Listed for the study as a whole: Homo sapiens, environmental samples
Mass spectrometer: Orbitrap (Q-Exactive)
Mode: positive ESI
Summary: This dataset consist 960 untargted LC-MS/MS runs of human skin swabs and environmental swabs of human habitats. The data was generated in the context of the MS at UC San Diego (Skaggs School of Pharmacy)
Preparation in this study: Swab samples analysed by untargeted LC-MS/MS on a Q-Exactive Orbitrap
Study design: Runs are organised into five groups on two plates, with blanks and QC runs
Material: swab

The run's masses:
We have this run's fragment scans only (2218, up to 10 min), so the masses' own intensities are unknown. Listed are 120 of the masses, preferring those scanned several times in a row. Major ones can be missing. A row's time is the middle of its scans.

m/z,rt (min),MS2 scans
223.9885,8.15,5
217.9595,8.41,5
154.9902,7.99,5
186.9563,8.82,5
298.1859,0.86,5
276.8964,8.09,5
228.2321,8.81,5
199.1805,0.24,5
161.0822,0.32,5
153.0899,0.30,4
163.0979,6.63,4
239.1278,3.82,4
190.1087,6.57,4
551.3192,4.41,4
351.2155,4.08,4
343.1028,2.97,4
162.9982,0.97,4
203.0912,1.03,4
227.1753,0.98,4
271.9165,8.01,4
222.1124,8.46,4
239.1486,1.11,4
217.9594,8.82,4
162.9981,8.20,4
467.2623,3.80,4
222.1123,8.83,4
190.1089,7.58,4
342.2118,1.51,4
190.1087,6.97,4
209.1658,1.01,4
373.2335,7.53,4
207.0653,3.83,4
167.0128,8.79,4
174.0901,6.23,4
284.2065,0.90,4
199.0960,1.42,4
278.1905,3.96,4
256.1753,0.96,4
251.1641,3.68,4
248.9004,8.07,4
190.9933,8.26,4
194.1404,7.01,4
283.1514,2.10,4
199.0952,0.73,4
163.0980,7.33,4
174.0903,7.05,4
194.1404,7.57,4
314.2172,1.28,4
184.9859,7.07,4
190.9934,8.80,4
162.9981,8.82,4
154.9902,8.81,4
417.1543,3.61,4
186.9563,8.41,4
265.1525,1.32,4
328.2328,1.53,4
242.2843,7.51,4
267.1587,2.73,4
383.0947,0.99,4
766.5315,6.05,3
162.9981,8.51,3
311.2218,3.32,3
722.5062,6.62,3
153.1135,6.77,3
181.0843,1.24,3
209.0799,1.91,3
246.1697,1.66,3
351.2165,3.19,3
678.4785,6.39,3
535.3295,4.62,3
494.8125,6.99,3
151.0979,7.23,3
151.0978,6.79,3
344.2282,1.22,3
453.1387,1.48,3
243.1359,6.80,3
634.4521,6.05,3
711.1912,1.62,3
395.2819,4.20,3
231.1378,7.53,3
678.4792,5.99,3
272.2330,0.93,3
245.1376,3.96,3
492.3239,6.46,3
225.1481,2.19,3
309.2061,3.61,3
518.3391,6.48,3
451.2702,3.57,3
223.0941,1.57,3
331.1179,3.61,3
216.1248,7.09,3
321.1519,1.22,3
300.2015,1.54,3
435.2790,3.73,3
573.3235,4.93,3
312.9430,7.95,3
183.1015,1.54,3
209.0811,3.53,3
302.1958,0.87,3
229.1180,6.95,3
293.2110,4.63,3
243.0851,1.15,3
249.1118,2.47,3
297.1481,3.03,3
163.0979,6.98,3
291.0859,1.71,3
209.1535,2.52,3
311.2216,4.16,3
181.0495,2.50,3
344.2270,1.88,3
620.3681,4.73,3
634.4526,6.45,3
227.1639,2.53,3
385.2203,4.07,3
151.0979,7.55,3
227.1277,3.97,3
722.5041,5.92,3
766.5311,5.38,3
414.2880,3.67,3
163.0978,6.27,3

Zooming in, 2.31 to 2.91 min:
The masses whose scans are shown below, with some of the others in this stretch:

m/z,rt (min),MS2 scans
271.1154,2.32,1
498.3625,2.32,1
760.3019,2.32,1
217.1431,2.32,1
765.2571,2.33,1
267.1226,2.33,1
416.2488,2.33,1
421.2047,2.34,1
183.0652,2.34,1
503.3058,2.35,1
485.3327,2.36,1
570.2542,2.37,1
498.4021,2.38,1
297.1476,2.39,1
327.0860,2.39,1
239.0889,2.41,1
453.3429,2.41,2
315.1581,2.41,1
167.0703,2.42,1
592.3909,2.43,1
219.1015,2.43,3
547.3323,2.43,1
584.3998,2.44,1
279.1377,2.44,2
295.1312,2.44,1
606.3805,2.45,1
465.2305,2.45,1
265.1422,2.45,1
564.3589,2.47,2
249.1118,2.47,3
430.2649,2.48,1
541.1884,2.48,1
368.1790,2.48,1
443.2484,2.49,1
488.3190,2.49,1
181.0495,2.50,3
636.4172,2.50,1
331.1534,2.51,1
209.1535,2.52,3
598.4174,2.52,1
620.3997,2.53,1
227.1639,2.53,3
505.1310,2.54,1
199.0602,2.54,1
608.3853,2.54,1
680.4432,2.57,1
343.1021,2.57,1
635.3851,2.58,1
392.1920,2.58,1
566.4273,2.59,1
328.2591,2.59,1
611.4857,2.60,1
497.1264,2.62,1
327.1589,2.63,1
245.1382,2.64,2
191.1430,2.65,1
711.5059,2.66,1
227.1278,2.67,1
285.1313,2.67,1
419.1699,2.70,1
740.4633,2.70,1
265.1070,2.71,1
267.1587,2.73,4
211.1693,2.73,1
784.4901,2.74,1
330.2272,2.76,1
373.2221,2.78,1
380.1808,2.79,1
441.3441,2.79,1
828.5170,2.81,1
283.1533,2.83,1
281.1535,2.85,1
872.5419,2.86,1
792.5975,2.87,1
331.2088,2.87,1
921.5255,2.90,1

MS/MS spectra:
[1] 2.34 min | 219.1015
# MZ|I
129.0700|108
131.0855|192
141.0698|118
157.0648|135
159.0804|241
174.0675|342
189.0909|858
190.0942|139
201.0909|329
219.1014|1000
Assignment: Composition C13H15O3+; not identified further. May be an in-source fragment. (p = 1.00).
Fragment ions: 219.1014 C13H15O3+ (precursor); 201.0909 C13H13O2+ loss of H2O; 189.0909 C12H13O2+ loss of CH2O; 174.0675 C11H10O2+•; 159.0804 C11H11O+ loss of C2H4O2; 157.0648 C11H9O+ loss of C2H6O2; 141.0698 C11H9+ loss of C2H6O3; 131.0855 C10H11+ loss of C3H4O3; 129.0700 C10H9+ loss of C3H6O3

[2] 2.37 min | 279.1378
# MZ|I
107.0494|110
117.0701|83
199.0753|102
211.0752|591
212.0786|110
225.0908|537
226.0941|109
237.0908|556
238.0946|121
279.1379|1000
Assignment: Composition C19H19O2+; not identified further. (p = 0.99).
Fragment ions: 279.1379 C19H19O2+ (precursor); 237.0908 C16H13O2+ loss of C3H6; 225.0908 C15H13O2+ loss of C4H6; 211.0752 C14H11O2+ loss of C5H8; 199.0753 C13H11O2+ loss of C6H8; 117.0701 C9H9+; 107.0494 C7H7O+

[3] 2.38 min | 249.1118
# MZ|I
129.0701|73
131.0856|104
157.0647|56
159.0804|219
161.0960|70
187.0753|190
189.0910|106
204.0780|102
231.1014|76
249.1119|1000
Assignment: Composition C14H17O4+; not identified further. May be an in-source fragment. (p = 1.00).
Fragment ions: 249.1119 C14H17O4+ (precursor); 231.1014 C14H15O3+ loss of H2O; 204.0780 C12H12O3+•; 189.0910 C12H13O2+ loss of C2H4O2; 187.0753 C12H11O2+ loss of C2H6O2; 161.0960 C11H13O+ loss of C3H4O3; 159.0804 C11H11O+ loss of C3H6O3; 157.0647 C11H9O+ loss of C3H8O3; 131.0856 C10H11+; 129.0701 C10H9+

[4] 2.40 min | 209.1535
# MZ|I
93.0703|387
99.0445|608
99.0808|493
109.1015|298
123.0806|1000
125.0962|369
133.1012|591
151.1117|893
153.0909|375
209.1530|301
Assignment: Composition C13H21O2+; not identified further. (p = 1.00).
Fragment ions: 209.1530 C13H21O2+ (precursor); 153.0909 C9H13O2+ loss of C4H8; 151.1117 C10H15O+ loss of C3H6O; 125.0962 C8H13O+ loss of C5H8O; 123.0806 C8H11O+ loss of C5H10O; 109.1015 C8H13+; 99.0808 C6H11O+; 99.0445 C5H7O2+; 93.0703 C7H9+

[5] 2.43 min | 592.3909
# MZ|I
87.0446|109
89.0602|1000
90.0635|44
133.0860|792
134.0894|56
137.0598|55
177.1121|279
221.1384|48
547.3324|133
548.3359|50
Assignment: C26H58NO13+; most likely C26H54O13 as [M+NH4]+. No structure assigned. (p = 0.77). Class: Organooxygen compounds.
Fragment ions: 547.3324 C24H51O13+ loss of C2H7N; 221.1384 C10H21O5+; 177.1121 C8H17O4+; 137.0598 C8H9O2+; 89.0602 C4H9O2+; 87.0446 C4H7O2+
Structure candidates for C26H54O13 [M+NH4]+, most likely first: CCOCCOCCOCCOCCOCCOCCOCCOCCOCCOCCOCCOCCO: 0.43; OCCOCCOCCOCCOCCOCCCCOCCOCCOCCOCCOCCOCCO: 0.05; other: 0.52

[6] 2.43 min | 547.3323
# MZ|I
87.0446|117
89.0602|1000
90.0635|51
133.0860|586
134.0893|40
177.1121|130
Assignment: [M+H]+ of C24H50O13, probably dodecaethylene glycol, OCCOCCOCCOCCOCCOCCOCCOCCOCCOCCOCCOCCO. (p = 0.84). Class: Organooxygen compounds.
Fragment ions: 177.1121 C8H17O4+ (piece *CCOCCOCCOCCO); 89.0602 C4H9O2+ (piece *CCOCCO); 87.0446 C4H7O2+
Structure candidates for C24H50O13 [M+H]+, most likely first: dodecaethylene glycol, OCCOCCOCCOCCOCCOCCOCCOCCOCCOCCOCCOCCO: 0.84; other: 0.16

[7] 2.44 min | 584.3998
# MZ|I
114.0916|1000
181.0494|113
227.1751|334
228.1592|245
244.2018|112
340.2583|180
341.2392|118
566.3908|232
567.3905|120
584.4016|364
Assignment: C29H54N5O7+; most likely C29H53N5O7 as [M+H]+. No structure assigned. (p = 0.86).
Fragment ions: 584.4016 C29H54N5O7+ (precursor); 566.3908 C29H52N5O6+ loss of H2O; 341.2392 C13H33N4O6+; 244.2018 C12H26N3O2+; 228.1592 C12H22NO3+; 227.1751 C12H23N2O2+; 181.0494 C9H9O4+; 114.0916 C6H12NO+
Structure candidates for C29H53N5O7 [M+H]+, most likely first: NC(=O)CCCCCNC(=O)CCCCCNC(=O)CCCCCNC(=O)CCCCCNC(=O)CCCC(=O)O (in silico): 0.19; other: 0.81

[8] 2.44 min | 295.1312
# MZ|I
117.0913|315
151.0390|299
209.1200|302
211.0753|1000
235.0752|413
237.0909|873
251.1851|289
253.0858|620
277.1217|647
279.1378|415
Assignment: Best ion formula, uncertain: C19H19O3+. May be an in-source fragment. (p = 0.88).
Fragment ions: 277.1217 C19H17O2+ loss of H2O; 253.0858 C16H13O3+ loss of C3H6; 237.0909 C16H13O2+ loss of C3H6O; 235.0752 C16H11O2+ loss of C3H8O; 211.0753 C14H11O2+ loss of C5H8O; 151.0390 C8H7O3+

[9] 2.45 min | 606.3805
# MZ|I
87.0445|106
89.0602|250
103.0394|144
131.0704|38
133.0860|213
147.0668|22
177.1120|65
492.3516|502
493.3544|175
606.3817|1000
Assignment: Appears at about the same time as scan 7, and together they fit one molecule, C29H53N5O7, as [M+H]+ there and [M+Na]+ here. That would make the ion C29H53N5NaO7+.
Fragment ions: 606.3817 C29H53N5NaO7+ (precursor); 492.3516 C24H47N5NaO4+; 147.0668 C7H7N4+; 131.0704 C6H11O3+; 103.0394 C4H7O3+; 87.0445 C4H7O2+

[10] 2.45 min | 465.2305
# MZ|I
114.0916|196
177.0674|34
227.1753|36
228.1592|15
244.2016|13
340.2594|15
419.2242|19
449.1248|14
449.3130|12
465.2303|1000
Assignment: Composition C19H38NaO11+; not identified further. Another ion of the same compound would help confirm this.

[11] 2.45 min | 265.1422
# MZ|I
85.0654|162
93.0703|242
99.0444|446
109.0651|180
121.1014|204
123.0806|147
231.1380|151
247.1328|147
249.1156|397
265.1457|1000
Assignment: Precursor loses H2O to 247.1328. Fragments with one fitting formula: 123.0806 C8H11O+, 121.1014 C9H13+, 109.0651 C7H9O+, 99.0444 C5H7O2+, 93.0703 C7H9+, 85.0654 C5H9O+.

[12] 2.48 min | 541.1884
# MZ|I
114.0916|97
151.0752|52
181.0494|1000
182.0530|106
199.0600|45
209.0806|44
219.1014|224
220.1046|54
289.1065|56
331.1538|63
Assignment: C23H34NaO13+; most likely C23H34O13 as [M+Na]+. No structure assigned. This scan alone may not settle the call. (p = 0.87).
Fragment ions: 219.1014 C13H15O3+; 209.0806 C11H13O4+; 199.0600 C9H11O5+; 181.0494 C9H9O4+; 151.0752 C9H11O2+

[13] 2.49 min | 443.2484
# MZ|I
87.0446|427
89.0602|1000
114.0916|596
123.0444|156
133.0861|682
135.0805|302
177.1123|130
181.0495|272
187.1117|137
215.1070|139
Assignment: C19H39O11+; most likely C19H38O11 as [M+H]+. No structure assigned. (p = 0.75).
Fragment ions: 215.1070 C14H15O2+; 187.1117 C13H15O+; 181.0495 C9H9O4+; 177.1123 C8H17O4+; 123.0444 C7H7O2+; 89.0602 C4H9O2+; 87.0446 C4H7O2+
Structure candidates for C19H38O11 [M+H]+, most likely first: O=C(O)CCOCCOCCOCCOCCOCCOCCOCCOCCO: 0.18; COC(=O)COCCOCCOCCOCCOCCOCCOCCOCCO: 0.06; other: 0.76

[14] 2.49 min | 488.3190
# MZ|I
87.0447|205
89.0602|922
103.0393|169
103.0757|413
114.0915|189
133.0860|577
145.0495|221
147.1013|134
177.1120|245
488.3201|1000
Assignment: Fragments with one fitting formula: 114.0915 C6H12NO+, 103.0757 C5H11O2+, 103.0393 C4H7O3+, 89.0602 C4H9O2+, 87.0447 C4H7O2+.

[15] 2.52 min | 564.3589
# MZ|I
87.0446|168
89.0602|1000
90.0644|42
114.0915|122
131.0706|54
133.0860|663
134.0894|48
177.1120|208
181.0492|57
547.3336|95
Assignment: Appears at about the same time as scan 6, and together they fit one molecule, C24H50O13, as [M+H]+ there and [M+NH4]+ here. That would make the ion C24H54NO13+.
Fragment ions: 547.3336 C24H51O13+ loss of NH3; 181.0492 C9H9O4+; 177.1120 C8H17O4+; 131.0706 C6H11O3+; 89.0602 C4H9O2+; 87.0446 C4H7O2+

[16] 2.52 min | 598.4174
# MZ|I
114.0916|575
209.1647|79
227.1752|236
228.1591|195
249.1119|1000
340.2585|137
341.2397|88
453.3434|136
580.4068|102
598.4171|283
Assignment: Precursor loses H2O to 580.4068. Fragments with one fitting formula: 114.0916 C6H12NO+.

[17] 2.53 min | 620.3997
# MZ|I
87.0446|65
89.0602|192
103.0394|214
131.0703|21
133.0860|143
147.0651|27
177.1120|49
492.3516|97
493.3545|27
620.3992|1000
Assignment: Ranked ion formulas (unconfirmed): C31H58NO11+ 0.58. Assuming C31H58NO11+: assigned ions: 492.3516 C25H50NO8+, 177.1120 C8H17O4+, 147.0651 C6H11O4+, 131.0703 C6H11O3+, 103.0394 C4H7O3+, 89.0602 C4H9O2+, 87.0446 C4H7O2+.

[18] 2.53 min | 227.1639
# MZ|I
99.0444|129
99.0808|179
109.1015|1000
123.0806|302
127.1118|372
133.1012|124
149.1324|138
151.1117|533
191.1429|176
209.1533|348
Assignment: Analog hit: 7-methylidene-10-oxo-4-propan-2-ylundec-5-enoic acid | C=C(C=CC(CCC(=O)O)C(C)C)CCC(C)=O | [M+H]+ | delta -26.0157 | -C2H2. Formula C13H22O3, [M+H]+. Treat the relationship as a lead only.
Fragment ions: 209.1533 C13H21O2+ loss of H2O; 191.1429 C13H19O+ loss of 2 H2O; 151.1117 C10H15O+ loss of C3H8O2; 149.1324 C11H17+ loss of C2H6O3; 127.1118 C8H15O+; 123.0806 C8H11O+; 109.1015 C8H13+; 99.0444 C5H7O2+

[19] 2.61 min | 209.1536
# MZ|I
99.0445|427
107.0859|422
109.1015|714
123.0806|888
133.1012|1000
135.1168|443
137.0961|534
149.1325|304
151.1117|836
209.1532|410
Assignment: Appears at about the same time as scan 18, and together they fit one molecule, C13H22O3, as [M+H]+ there and [M+H-H2O]+ here. So this ion is probably C13H21O2+.
Fragment ions: 209.1532 C13H21O2+ (precursor); 151.1117 C10H15O+ loss of C3H6O; 149.1325 C11H17+ loss of C2H4O2; 137.0961 C9H13O+ loss of C4H8O; 135.1168 C10H15+ loss of C3H6O2; 123.0806 C8H11O+ loss of C5H10O; 109.1015 C8H13+; 107.0859 C8H11+; 99.0445 C5H7O2+

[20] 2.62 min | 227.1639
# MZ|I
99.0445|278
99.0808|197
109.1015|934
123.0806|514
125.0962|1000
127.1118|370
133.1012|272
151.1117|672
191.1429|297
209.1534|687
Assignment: C13H23O3+; most likely C13H22O3 as [M+H]+. No structure assigned. (p = 0.90).
Fragment ions: 209.1534 C13H21O2+ loss of H2O; 191.1429 C13H19O+ loss of 2 H2O; 151.1117 C10H15O+ loss of C3H8O2; 127.1118 C8H15O+; 125.0962 C8H13O+; 123.0806 C8H11O+; 109.1015 C8H13+; 99.0808 C6H11O+; 99.0445 C5H7O2+
Structure candidates for C13H22O3 [M+H]+, most likely first: 6,6-dimethyl-2,5,10-undecanetrione, CC(=O)CCCC(C)(C)C(=O)CCC(C)=O: 0.19; other: 0.81

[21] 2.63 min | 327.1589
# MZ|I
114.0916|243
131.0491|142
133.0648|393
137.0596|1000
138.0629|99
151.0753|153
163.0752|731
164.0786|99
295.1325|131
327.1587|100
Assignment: Composition C20H23O4+; not identified further. (p = 1.00).
Fragment ions: 327.1587 C20H23O4+ (precursor); 295.1325 C19H19O3+ loss of CH4O; 163.0752 C10H11O2+; 151.0753 C9H11O2+; 137.0596 C8H9O2+; 133.0648 C9H9O+; 131.0491 C9H7O+

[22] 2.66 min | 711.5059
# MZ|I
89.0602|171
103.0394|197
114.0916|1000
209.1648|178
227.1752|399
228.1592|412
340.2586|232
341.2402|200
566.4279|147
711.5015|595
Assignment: Best ion formula, uncertain: C36H67N6O8+. (p = 0.60).
Fragment ions: 711.5015 C36H67N6O8+ (precursor); 566.4279 C30H56N5O5+; 341.2402 C13H33N4O6+; 228.1592 C12H22NO3+; 227.1752 C12H23N2O2+; 209.1648 C12H21N2O+; 114.0916 C6H12NO+; 103.0394 C4H7O3+
Structure candidates for C36H66N6O8 [M+H]+, most likely first: NC(=O)CCCCCNC(=O)CCCCCNC(=O)CCCCCNC(=O)CCCCCNC(=O)CCCCCNC(=O)CCCCC(=O)O (in silico): 0.10; other: 0.90

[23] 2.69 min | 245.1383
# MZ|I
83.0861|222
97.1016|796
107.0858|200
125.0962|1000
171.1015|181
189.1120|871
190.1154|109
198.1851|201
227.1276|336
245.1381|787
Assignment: Composition C12H21O5+; not identified further. (p = 0.99).
Fragment ions: 245.1381 C12H21O5+ (precursor); 227.1276 C12H19O4+ loss of H2O; 189.1120 C9H17O4+ loss of C3H4O; 171.1015 C9H15O3+ loss of C3H6O2; 125.0962 C8H13O+; 107.0858 C8H11+; 97.1016 C7H13+; 83.0861 C6H11+

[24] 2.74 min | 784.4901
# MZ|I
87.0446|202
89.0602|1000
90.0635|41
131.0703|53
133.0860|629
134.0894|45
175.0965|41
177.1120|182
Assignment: [M+NH4]+ of C34H70O18, probably HO-PEG17-OH, OCCOCCOCCOCCOCCOCCOCCOCCOCCOCCOCCOCCOCCOCCOCCOCCOCCO. (p = 0.87). Class: Organooxygen compounds.
Fragment ions: 177.1120 C8H17O4+ (piece *CCOCCOCCOCCO); 175.0965 C8H15O4+; 131.0703 C6H11O3+; 89.0602 C4H9O2+ (piece *CCOCCO); 87.0446 C4H7O2+
Structure candidates for C34H70O18 [M+NH4]+, most likely first: HO-PEG17-OH, OCCOCCOCCOCCOCCOCCOCCOCCOCCOCCOCCOCCOCCOCCOCCOCCOCCO: 0.87; other: 0.13

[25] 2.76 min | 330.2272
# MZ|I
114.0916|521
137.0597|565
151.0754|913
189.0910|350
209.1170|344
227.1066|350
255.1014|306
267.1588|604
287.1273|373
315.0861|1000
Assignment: Best ion formula, uncertain: C17H32NO5+.

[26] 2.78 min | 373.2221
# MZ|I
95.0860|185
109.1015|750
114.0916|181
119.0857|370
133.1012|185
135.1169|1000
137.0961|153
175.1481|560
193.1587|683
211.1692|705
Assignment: C19H33O7+; most likely C19H32O7 as [M+H]+. No structure assigned. (p = 0.98). Class: Fatty Acyls.
Fragment ions: 211.1692 C13H23O2+; 193.1587 C13H21O+; 175.1481 C13H19+; 137.0961 C9H13O+; 135.1169 C10H15+; 119.0857 C9H11+; 109.1015 C8H13+; 95.0860 C7H11+
Structure candidates for C19H32O7 [M+H]+, most likely first: CC1=CC(=O)CC(C)(C)C1CCC(C)OC1OC(CO)C(O)C(O)C1O: 0.12; other: 0.88

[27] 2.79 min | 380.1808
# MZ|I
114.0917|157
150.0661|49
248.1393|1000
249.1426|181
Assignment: [M+H]+ of C18H25N3O6, probably CCCCCC(=O)Cc1cnc2ccn(C3OC(CO)C(O)C3O)c(=O)n12. (p = 0.74). Class: Pyrimidine nucleosides.
Fragment ions: 248.1393 C13H18N3O2+ (piece *n1ccc2ncc(CC(=O)CCCCC)n2c1=O); 150.0661 C7H8N3O+; 114.0917 C6H12NO+
Structure candidates for C18H25N3O6 [M+H]+, most likely first: CCCCCC(=O)Cc1cnc2ccn(C3OC(CO)C(O)C3O)c(=O)n12: 0.74; other: 0.26

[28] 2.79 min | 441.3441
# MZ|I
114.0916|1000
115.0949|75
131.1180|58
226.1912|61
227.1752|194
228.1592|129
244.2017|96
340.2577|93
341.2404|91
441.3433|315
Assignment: Best ion formula, uncertain: C23H45N4O4+. (p = 0.68).
Fragment ions: 441.3433 C23H45N4O4+ (precursor); 244.2017 C12H26N3O2+; 228.1592 C12H22NO3+; 227.1752 C12H23N2O2+; 226.1912 C12H24N3O+; 131.1180 C6H15N2O+; 114.0916 C6H12NO+

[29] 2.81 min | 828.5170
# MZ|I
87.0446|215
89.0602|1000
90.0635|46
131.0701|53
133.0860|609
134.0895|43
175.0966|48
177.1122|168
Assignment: [M+NH4]+ of C36H74O19, probably OCCOCCOCCOCCOCCOCCOCCOCCOCCOCCOCCOCCOCCOCCOCCOCCOCCOCCO. (p = 0.70). Class: Organooxygen compounds.
Fragment ions: 177.1122 C8H17O4+ (piece *CCOCCOCCOCCO); 175.0966 C8H15O4+; 131.0701 C6H11O3+; 89.0602 C4H9O2+ (piece *CCOCCO); 87.0446 C4H7O2+
Structure candidates for C36H74O19 [M+NH4]+, most likely first: OCCOCCOCCOCCOCCOCCOCCOCCOCCOCCOCCOCCOCCOCCOCCOCCOCCOCCO: 0.70; other: 0.30

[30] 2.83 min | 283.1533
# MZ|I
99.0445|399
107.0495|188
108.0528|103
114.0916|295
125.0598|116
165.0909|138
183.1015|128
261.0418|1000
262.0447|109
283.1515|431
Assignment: Composition C15H23O5+; not identified further. This scan alone may not settle the call. Some main peaks are unassigned, so the spectrum may be mixed.

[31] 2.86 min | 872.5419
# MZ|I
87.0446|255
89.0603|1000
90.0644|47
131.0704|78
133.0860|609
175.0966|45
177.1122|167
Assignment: [M+NH4]+ of C38H78O20, probably OCCOCCOCCOCCOCCOCCOCCOCCOCCOCCOCCOCCOCCOCCOCCOCCOCCOCCOCCO. (p = 0.73). Class: Organooxygen compounds.
Fragment ions: 177.1122 C8H17O4+ (piece *CCOCCOCCOCCO); 175.0966 C8H15O4+; 131.0704 C6H11O3+; 89.0603 C4H9O2+ (piece *CCOCCO); 87.0446 C4H7O2+
Structure candidates for C38H78O20 [M+NH4]+, most likely first: OCCOCCOCCOCCOCCOCCOCCOCCOCCOCCOCCOCCOCCOCCOCCOCCOCCOCCOCCO: 0.73; other: 0.27

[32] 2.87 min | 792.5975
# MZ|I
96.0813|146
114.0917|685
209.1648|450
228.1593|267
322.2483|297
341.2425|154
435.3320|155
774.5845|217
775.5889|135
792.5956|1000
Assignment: Fragments with one fitting formula: 114.0917 C6H12NO+, 96.0813 C6H10N+.

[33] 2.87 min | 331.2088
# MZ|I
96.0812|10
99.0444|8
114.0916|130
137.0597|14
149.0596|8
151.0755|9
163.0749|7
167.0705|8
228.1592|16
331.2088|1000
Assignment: Best ion formula, uncertain: C15H32NaO6+. Another ion of the same compound would help confirm this.

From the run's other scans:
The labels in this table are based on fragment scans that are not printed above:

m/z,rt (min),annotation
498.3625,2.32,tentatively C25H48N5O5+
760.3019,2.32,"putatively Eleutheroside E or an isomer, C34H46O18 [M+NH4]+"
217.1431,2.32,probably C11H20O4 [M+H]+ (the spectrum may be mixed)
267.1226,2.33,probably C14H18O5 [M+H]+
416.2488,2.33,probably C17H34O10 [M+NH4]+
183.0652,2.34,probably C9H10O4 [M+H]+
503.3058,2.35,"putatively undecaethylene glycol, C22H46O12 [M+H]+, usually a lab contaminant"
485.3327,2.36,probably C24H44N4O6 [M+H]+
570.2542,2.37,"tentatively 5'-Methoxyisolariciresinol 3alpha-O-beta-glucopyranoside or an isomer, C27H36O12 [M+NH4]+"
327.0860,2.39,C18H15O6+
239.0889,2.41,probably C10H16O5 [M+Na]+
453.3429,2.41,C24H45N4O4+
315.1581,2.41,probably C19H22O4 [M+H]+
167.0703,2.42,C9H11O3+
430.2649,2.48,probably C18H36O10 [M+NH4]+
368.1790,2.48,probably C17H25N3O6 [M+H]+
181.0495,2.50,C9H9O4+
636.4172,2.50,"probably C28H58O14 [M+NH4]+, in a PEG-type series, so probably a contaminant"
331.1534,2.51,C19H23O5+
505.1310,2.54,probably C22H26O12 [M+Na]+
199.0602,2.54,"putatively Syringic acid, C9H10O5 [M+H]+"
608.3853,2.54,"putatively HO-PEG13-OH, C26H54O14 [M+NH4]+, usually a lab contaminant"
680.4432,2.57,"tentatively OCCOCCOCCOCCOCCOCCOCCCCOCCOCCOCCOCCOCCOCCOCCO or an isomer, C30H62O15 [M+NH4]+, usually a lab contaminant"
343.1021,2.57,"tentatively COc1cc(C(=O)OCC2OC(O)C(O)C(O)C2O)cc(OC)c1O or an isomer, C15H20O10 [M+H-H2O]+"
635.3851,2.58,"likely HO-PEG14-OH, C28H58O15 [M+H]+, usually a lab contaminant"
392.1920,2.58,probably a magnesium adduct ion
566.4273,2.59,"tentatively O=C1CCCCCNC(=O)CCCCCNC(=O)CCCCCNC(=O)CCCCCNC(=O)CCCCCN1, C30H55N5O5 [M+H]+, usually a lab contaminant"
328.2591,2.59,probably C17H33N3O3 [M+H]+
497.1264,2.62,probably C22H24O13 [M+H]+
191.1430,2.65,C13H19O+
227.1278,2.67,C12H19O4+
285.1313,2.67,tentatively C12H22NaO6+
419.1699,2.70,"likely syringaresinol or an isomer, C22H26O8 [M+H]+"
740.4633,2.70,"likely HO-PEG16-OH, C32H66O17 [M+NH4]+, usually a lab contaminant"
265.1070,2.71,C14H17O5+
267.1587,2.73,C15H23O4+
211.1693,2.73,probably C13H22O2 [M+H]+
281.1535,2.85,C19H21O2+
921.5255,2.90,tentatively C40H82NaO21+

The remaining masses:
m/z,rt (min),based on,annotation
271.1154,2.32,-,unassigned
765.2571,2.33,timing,probably [M+Na]+ of the molecule that gives 760.3019 (putatively Eleutheroside E or an isomer)
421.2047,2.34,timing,probably [M+Na]+ of the molecule that gives 416.2488 (C17H34O10)
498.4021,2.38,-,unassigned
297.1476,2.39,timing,probably [M+H-H2O]+ of the molecule that gives 315.1581 (C19H22O4)
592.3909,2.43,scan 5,"probably C26H54O13 [M+NH4]+, in a PEG-type series, so probably a contaminant"
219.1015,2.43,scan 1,C13H15O3+
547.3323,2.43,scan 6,"likely dodecaethylene glycol, C24H50O13 [M+H]+, usually a lab contaminant"
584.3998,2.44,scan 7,probably C29H53N5O7 [M+H]+
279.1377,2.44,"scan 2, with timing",probably [M+H-2H2O]+ of the molecule that gives 315.1581 (C19H22O4)
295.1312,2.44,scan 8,tentatively C19H19O3+
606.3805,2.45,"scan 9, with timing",probably [M+Na]+ of the molecule that gives 584.3998 (C29H53N5O7)
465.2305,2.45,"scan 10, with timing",probably [M+Na]+ of the molecule that gives 443.2484 (C19H38O11)
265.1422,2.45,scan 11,unassigned
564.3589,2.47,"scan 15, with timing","probably [M+NH4]+ of the molecule that gives 547.3323 (likely dodecaethylene glycol), usually a lab contaminant"
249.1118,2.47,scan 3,C14H17O4+
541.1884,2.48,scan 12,probably C23H34O13 [M+Na]+
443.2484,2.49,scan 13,probably C19H38O11 [M+H]+
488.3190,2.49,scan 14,unassigned
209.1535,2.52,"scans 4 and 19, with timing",probably [M+H-H2O]+ of the molecule that gives 227.1639 (C13H22O3)
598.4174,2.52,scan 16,unassigned
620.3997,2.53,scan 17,unassigned
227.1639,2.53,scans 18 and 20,probably C13H22O3 [M+H]+
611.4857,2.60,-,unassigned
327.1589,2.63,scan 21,C20H23O4+
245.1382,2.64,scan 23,C12H21O5+
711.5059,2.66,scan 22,tentatively C36H67N6O8+
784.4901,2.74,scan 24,"likely HO-PEG17-OH, C34H70O18 [M+NH4]+, usually a lab contaminant"
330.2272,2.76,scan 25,tentatively C17H32NO5+
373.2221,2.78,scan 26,probably C19H32O7 [M+H]+
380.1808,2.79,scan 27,"likely CCCCCC(=O)Cc1cnc2ccn(C3OC(CO)C(O)C3O)c(=O)n12, C18H25N3O6 [M+H]+"
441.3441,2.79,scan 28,tentatively C23H45N4O4+
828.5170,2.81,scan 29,"likely OCCOCCOCCOCCOCCOCCOCCOCCOCCOCCOCCOCCOCCOCCOCCOCCOCCOCCO, C36H74O19 [M+NH4]+, usually a lab contaminant"
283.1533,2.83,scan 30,probably C15H23O5+ (the spectrum may be mixed)
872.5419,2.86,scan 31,"likely OCCOCCOCCOCCOCCOCCOCCOCCOCCOCCOCCOCCOCCOCCOCCOCCOCCOCCOCCO, C38H78O20 [M+NH4]+, usually a lab contaminant"
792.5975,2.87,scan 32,unassigned
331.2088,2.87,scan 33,tentatively C15H32NaO6+

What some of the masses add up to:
- At 2.32 min, 2 masses probably come from one molecule, putatively Eleutheroside E or an isomer (C34H46O18): 760.3019 [M+NH4]+ and 765.2571 [M+Na]+.
- At 2.33 min, 2 masses probably come from one molecule, C17H34O10: 416.2488 [M+NH4]+ and 421.2047 [M+Na]+.
- At 2.41 min, 3 masses probably come from one molecule, C19H22O4: 315.1581 [M+H]+, 297.1476 [M+H-H2O]+ and 279.1377 [M+H-2H2O]+.
- At 2.43 min, 2 masses probably come from one molecule, likely dodecaethylene glycol (C24H50O13), usually a lab contaminant: 547.3323 [M+H]+ and 564.3589 [M+NH4]+.
- At 2.44 min, 2 masses probably come from one molecule, C29H53N5O7: 584.3998 [M+H]+ and 606.3805 [M+Na]+.
- At 2.49 min, 2 masses probably come from one molecule, C19H38O11: 443.2484 [M+H]+ and 465.2305 [M+Na]+.
- At 2.53 min, 2 masses probably come from one molecule, C13H22O3: 227.1639 [M+H]+ and 209.1535 [M+H-H2O]+.